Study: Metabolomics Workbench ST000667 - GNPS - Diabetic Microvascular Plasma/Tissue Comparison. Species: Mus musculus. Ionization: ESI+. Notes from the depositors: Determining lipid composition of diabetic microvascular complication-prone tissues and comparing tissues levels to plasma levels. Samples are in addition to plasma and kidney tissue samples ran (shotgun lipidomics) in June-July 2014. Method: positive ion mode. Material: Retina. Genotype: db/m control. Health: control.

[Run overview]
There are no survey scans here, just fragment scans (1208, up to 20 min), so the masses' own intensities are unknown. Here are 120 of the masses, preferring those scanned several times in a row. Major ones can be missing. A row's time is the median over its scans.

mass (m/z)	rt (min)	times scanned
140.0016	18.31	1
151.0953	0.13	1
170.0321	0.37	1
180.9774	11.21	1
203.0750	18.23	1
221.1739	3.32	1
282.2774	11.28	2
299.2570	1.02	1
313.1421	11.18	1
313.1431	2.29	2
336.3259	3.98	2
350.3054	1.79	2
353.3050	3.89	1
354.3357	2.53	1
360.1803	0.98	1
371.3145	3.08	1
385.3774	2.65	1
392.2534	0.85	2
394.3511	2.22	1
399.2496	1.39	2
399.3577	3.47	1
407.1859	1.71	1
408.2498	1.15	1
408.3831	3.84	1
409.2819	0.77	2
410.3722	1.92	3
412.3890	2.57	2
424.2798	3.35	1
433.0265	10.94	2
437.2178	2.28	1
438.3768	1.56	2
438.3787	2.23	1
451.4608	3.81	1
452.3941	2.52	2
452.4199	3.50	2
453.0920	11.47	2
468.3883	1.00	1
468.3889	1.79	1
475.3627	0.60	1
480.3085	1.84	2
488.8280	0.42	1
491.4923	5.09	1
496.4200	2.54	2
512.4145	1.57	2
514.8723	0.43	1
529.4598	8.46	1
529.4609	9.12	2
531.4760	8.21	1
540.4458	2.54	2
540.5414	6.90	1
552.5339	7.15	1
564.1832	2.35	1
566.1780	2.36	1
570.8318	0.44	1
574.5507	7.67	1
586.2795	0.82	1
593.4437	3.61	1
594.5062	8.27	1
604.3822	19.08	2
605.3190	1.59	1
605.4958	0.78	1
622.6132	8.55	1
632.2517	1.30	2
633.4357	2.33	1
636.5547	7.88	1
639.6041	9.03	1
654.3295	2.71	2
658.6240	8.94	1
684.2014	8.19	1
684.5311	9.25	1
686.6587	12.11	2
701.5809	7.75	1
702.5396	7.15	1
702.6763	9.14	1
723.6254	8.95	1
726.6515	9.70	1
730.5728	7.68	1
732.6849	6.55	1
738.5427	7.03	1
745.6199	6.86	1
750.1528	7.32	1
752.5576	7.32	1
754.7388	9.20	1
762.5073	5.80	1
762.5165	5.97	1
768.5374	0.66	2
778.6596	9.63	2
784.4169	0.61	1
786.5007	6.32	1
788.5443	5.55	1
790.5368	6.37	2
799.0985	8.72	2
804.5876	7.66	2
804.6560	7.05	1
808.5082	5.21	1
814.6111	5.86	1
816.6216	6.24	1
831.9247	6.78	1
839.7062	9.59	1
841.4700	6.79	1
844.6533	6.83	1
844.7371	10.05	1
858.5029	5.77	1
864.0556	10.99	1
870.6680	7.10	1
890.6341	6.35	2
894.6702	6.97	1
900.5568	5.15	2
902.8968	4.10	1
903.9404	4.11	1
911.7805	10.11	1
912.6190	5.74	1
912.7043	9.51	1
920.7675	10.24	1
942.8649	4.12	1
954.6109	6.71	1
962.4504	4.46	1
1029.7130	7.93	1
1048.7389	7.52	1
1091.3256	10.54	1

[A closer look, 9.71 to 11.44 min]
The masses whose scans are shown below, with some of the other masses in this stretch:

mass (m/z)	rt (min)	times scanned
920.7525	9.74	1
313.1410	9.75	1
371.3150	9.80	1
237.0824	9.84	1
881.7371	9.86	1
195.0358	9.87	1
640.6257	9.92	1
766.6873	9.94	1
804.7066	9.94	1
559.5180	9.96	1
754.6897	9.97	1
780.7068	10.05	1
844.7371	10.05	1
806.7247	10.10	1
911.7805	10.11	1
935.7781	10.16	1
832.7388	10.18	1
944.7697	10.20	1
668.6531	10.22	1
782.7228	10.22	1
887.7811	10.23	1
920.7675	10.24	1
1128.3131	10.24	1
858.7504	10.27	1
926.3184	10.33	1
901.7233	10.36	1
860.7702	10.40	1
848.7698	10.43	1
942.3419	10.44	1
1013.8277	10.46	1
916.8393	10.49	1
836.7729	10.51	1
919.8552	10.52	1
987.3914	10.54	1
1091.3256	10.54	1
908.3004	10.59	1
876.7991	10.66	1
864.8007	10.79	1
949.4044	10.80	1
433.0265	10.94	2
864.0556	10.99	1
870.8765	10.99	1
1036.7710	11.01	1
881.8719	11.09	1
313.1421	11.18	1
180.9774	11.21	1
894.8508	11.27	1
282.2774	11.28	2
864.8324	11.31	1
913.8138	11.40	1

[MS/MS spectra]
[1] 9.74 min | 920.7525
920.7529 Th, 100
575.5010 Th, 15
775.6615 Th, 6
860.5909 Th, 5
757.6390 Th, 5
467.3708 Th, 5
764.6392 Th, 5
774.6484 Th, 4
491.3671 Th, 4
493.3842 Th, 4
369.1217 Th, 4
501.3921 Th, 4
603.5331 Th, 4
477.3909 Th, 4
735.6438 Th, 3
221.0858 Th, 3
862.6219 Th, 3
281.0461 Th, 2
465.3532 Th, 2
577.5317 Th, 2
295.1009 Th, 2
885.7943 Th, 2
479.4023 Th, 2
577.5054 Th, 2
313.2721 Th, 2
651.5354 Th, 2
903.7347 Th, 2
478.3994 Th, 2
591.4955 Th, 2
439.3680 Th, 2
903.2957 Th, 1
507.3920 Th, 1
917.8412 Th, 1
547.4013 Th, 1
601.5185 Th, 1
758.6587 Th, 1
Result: Ion formula probably C55H102NO9+. This spectrum alone may not be enough to confirm it.
Assigned peaks: 295.1009: C11H19O9+; 313.2721: C19H37O3+; 465.3532: C35H45+; 467.3708: C28H51O5+; 477.3909: C30H53O4+; 478.3994: C30H54O4+•; 491.3671: C37H47+; 493.3842: C37H49+; 501.3921: C32H53O4+; 547.4013: C33H55O6+; 575.5010: C37H67O4+; 591.4955: C37H67O5+; 601.5185: C39H69O4+; 603.5331: C39H71O4+; 764.6392: C46H86NO7+; 774.6484: C44H88NO9+; 920.7529: C55H102NO9+ (precursor)

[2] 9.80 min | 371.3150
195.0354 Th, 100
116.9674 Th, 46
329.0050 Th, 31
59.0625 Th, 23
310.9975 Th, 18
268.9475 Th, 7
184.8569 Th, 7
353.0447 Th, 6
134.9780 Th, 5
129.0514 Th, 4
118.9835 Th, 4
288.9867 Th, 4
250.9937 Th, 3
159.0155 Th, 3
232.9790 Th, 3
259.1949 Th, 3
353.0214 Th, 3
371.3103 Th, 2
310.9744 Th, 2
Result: Ion formula probably C22H43O4+. This spectrum alone may not be enough to confirm it. Much of the strong signal is not assigned to this ion.

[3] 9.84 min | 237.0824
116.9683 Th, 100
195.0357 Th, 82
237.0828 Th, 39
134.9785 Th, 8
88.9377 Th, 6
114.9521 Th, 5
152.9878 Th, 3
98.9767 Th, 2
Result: Reads as inorganic or metal-containing ion.

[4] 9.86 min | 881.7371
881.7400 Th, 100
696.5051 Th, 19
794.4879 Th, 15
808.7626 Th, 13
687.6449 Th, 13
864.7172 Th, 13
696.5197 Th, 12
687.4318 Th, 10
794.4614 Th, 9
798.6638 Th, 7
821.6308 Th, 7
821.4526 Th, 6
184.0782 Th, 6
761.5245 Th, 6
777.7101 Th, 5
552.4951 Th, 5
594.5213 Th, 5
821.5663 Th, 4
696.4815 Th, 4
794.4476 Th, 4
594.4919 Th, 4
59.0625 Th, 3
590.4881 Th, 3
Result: Ion formula probably C56H98NO6+. What was isolated is the M+1 isotope of that ion.

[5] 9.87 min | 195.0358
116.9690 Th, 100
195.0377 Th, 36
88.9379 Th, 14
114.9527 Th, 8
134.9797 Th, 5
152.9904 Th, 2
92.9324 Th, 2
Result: Reads as inorganic or metal-containing ion.

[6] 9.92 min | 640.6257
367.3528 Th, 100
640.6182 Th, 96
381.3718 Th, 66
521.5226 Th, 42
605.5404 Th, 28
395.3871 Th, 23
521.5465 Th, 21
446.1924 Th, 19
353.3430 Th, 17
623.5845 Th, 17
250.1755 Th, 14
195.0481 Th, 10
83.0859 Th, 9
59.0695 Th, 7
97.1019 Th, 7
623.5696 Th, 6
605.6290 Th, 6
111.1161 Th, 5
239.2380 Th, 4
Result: Low-mass fragments fit 97.1019 C7H13+, 83.0859 C6H11+.

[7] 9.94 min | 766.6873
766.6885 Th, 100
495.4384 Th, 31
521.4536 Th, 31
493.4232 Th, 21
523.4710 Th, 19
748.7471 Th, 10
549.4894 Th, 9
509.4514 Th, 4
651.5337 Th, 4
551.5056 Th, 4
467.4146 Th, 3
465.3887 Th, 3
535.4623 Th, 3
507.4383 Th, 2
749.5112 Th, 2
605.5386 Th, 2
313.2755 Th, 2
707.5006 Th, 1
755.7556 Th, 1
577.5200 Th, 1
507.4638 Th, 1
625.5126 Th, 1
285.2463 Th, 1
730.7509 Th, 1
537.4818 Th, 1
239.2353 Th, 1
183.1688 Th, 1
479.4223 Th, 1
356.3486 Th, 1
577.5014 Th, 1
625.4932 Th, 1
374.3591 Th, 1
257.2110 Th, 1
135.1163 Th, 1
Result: Level 3: TG 44:1 | C47H88O6 | [M+NH4]+.
Assigned peaks: 493.4232: C31H57O4+; 495.4384: C31H59O4+; 507.4383: C32H59O4+; 521.4536: C33H61O4+; 523.4710: C33H63O4+; 549.4894: C35H65O4+; 551.5056: C35H67O4+; 577.5200: C37H69O4+; 766.6885: C47H92NO6+ (precursor)

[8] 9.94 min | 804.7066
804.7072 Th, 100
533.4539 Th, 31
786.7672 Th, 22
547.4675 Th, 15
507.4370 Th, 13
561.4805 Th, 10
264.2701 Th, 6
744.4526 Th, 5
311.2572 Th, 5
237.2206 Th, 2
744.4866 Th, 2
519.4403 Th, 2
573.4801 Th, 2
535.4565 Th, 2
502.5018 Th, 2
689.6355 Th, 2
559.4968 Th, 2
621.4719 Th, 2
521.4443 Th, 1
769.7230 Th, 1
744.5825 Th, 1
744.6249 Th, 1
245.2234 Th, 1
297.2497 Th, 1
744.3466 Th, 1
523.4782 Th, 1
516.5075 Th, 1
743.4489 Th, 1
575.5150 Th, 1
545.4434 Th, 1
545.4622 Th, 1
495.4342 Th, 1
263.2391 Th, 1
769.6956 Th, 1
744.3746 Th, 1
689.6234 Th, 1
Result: Ion formula C50H94NO6+; adduct and structure open.

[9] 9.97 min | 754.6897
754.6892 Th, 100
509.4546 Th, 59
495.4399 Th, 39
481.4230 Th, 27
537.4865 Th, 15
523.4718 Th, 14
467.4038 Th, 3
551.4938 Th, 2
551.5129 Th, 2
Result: [M+NH4]+ of TG 43:0, C46H88O6 (rule-based lipid annotation).
Assigned peaks: 481.4230: C30H57O4+; 495.4399: C31H59O4+; 509.4546: C32H61O4+; 523.4718: C33H63O4+; 537.4865: C34H65O4+; 754.6892: C46H92NO6+ (precursor)

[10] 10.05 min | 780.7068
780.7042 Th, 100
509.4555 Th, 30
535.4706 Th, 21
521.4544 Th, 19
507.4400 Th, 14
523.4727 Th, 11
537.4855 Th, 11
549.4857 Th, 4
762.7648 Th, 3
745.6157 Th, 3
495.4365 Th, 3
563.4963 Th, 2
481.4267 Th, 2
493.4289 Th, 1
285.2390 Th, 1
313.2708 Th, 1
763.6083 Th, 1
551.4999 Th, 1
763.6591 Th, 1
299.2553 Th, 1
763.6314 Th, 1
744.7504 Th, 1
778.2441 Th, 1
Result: Lipid: TG 45:1 (C48H90O6, [M+NH4]+). Only the total of carbons and double bonds is known.
Assigned peaks: 481.4267: C30H57O4+; 507.4400: C32H59O4+; 509.4555: C32H61O4+; 521.4544: C33H61O4+; 523.4727: C33H63O4+; 535.4706: C34H63O4+; 537.4855: C34H65O4+; 549.4857: C35H65O4+; 780.7042: C48H94NO6+ (precursor)

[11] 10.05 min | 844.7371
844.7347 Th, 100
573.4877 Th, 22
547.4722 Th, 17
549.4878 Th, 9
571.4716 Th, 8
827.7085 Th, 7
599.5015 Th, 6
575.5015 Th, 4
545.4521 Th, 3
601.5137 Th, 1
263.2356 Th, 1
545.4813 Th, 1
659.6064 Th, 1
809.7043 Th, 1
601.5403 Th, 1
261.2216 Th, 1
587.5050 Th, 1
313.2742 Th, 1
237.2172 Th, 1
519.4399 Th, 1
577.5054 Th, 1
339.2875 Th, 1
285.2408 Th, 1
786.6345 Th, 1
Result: Lipid: TG 50:4 (C53H94O6, [M+NH4]+). Only the total of carbons and double bonds is known.
Assigned peaks: 263.2356: C18H31O+; 547.4722: C35H63O4+; 549.4878: C35H65O4+; 571.4716: C37H63O4+; 573.4877: C37H65O4+; 575.5015: C37H67O4+; 599.5015: C39H67O4+; 827.7085: C53H95O6+ loss of NH3; 844.7347: C53H98NO6+ (precursor)

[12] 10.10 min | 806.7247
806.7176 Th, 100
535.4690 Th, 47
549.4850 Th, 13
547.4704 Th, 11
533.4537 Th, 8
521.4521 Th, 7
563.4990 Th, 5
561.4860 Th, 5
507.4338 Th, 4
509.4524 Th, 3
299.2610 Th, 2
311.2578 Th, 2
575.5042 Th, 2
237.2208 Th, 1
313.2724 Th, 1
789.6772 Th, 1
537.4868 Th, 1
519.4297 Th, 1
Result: Level 3: TG 47:2 | C50H92O6 | [M+NH4]+.
Assigned peaks: 533.4537: C34H61O4+; 535.4690: C34H63O4+; 547.4704: C35H63O4+; 549.4850: C35H65O4+; 561.4860: C36H65O4+; 806.7176: C50H96NO6+ (precursor)

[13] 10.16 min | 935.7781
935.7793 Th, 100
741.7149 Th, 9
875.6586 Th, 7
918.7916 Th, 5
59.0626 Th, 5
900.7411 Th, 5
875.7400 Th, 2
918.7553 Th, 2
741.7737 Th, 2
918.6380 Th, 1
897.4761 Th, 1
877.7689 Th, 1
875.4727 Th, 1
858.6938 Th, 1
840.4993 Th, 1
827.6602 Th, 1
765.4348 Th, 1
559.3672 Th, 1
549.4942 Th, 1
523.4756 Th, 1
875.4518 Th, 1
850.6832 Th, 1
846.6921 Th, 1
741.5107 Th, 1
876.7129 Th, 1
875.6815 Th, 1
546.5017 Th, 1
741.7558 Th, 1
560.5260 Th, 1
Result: Ion formula probably C59H103N2O6+. Another ion of the same compound would help confirm this.

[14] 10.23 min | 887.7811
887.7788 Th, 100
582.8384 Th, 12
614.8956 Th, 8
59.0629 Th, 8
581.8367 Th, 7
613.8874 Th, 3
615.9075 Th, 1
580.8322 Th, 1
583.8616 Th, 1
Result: Ion formula C55H103N2O6+; adduct and structure open. Another ion of the same compound would help confirm this.

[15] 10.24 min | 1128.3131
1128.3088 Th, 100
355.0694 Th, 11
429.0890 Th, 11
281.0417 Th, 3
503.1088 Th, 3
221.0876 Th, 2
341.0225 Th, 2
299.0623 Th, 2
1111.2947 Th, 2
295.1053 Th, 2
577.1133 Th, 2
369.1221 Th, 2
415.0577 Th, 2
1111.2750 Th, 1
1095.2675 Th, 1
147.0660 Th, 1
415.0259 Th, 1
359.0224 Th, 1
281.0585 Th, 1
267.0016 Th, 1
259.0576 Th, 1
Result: Reads as siloxane background ion.

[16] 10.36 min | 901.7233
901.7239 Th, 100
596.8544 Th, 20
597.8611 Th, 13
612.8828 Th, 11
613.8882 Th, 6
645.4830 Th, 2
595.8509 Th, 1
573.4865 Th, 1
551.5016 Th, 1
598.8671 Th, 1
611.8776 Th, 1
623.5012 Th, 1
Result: Ion formula C57H98NaO6+; adduct and structure open. Another ion of the same compound would help confirm this.

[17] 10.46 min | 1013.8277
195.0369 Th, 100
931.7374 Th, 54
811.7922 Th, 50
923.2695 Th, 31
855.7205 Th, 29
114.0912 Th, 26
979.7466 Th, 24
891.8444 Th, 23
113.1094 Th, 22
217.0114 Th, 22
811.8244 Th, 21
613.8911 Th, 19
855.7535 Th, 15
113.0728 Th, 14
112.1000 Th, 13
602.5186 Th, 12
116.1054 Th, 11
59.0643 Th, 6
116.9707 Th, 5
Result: Ion formula probably C65H109N2O6+. Another ion of the same compound would help confirm this.

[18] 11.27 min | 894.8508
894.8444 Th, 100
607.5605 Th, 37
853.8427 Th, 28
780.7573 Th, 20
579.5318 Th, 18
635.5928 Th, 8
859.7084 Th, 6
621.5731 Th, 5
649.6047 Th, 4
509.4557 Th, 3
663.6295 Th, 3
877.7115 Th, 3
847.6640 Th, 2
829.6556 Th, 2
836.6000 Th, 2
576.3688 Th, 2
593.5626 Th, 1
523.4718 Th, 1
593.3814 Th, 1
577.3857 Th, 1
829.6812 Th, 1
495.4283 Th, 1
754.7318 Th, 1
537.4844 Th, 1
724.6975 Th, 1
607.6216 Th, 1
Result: Ion formula C56H112NO6+; adduct and structure open. Class: Glycerolipids. A better scan would help confirm this.
Assigned peaks: 509.4557: C32H61O4+; 579.5318: C37H71O4+; 635.5928: C41H79O4+; 663.6295: C43H83O4+; 780.7573: C53H98NO2+; 894.8444: C56H112NO6+ (precursor)

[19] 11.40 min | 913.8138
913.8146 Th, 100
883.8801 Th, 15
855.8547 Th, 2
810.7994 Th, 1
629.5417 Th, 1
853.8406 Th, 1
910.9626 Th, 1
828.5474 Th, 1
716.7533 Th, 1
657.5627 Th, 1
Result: Ion formula C57H110NaO6+; adduct and structure open. Another ion of the same compound would help confirm this.

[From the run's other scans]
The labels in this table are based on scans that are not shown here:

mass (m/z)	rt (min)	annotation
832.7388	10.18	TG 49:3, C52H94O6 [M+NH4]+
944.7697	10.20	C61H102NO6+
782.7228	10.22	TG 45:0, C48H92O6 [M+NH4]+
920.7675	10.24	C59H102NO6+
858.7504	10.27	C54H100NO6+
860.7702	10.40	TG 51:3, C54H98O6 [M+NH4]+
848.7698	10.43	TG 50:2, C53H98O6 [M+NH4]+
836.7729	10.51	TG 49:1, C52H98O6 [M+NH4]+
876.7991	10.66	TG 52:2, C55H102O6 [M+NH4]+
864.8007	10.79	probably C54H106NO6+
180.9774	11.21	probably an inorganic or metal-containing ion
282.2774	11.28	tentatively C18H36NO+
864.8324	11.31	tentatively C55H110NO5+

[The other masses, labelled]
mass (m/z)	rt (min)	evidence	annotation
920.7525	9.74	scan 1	tentatively C55H102NO9+
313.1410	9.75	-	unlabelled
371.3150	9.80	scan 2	tentatively C22H43O4+ (the spectrum may be mixed)
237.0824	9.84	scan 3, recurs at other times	probably an inorganic or metal-containing ion (perhaps background, or a peak's tail)
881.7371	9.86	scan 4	perhaps an isotope peak of C56H98NO6+
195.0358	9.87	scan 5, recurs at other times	probably an inorganic or metal-containing ion (perhaps background, or a peak's tail)
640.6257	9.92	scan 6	unlabelled
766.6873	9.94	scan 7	TG 44:1, C47H88O6 [M+NH4]+
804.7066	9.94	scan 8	probably C50H94NO6+
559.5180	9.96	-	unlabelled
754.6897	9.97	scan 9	TG 43:0, C46H88O6 [M+NH4]+
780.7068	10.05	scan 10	TG 45:1, C48H90O6 [M+NH4]+
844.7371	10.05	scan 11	TG 50:4, C53H94O6 [M+NH4]+
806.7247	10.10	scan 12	TG 47:2, C50H92O6 [M+NH4]+
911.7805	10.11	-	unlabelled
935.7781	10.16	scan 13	tentatively C59H103N2O6+
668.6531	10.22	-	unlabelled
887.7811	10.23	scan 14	probably C55H103N2O6+
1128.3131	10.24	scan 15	probably a siloxane background ion
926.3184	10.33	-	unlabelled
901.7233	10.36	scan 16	probably C57H98NaO6+
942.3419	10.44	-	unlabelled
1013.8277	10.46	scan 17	tentatively C65H109N2O6+
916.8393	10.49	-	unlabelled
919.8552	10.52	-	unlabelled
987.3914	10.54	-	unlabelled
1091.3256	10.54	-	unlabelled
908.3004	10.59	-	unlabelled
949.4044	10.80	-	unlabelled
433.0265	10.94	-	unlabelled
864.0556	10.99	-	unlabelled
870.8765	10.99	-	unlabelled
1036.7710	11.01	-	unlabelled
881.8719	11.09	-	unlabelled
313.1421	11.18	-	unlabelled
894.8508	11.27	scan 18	probably C56H112NO6+
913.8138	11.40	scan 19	probably C57H110NaO6+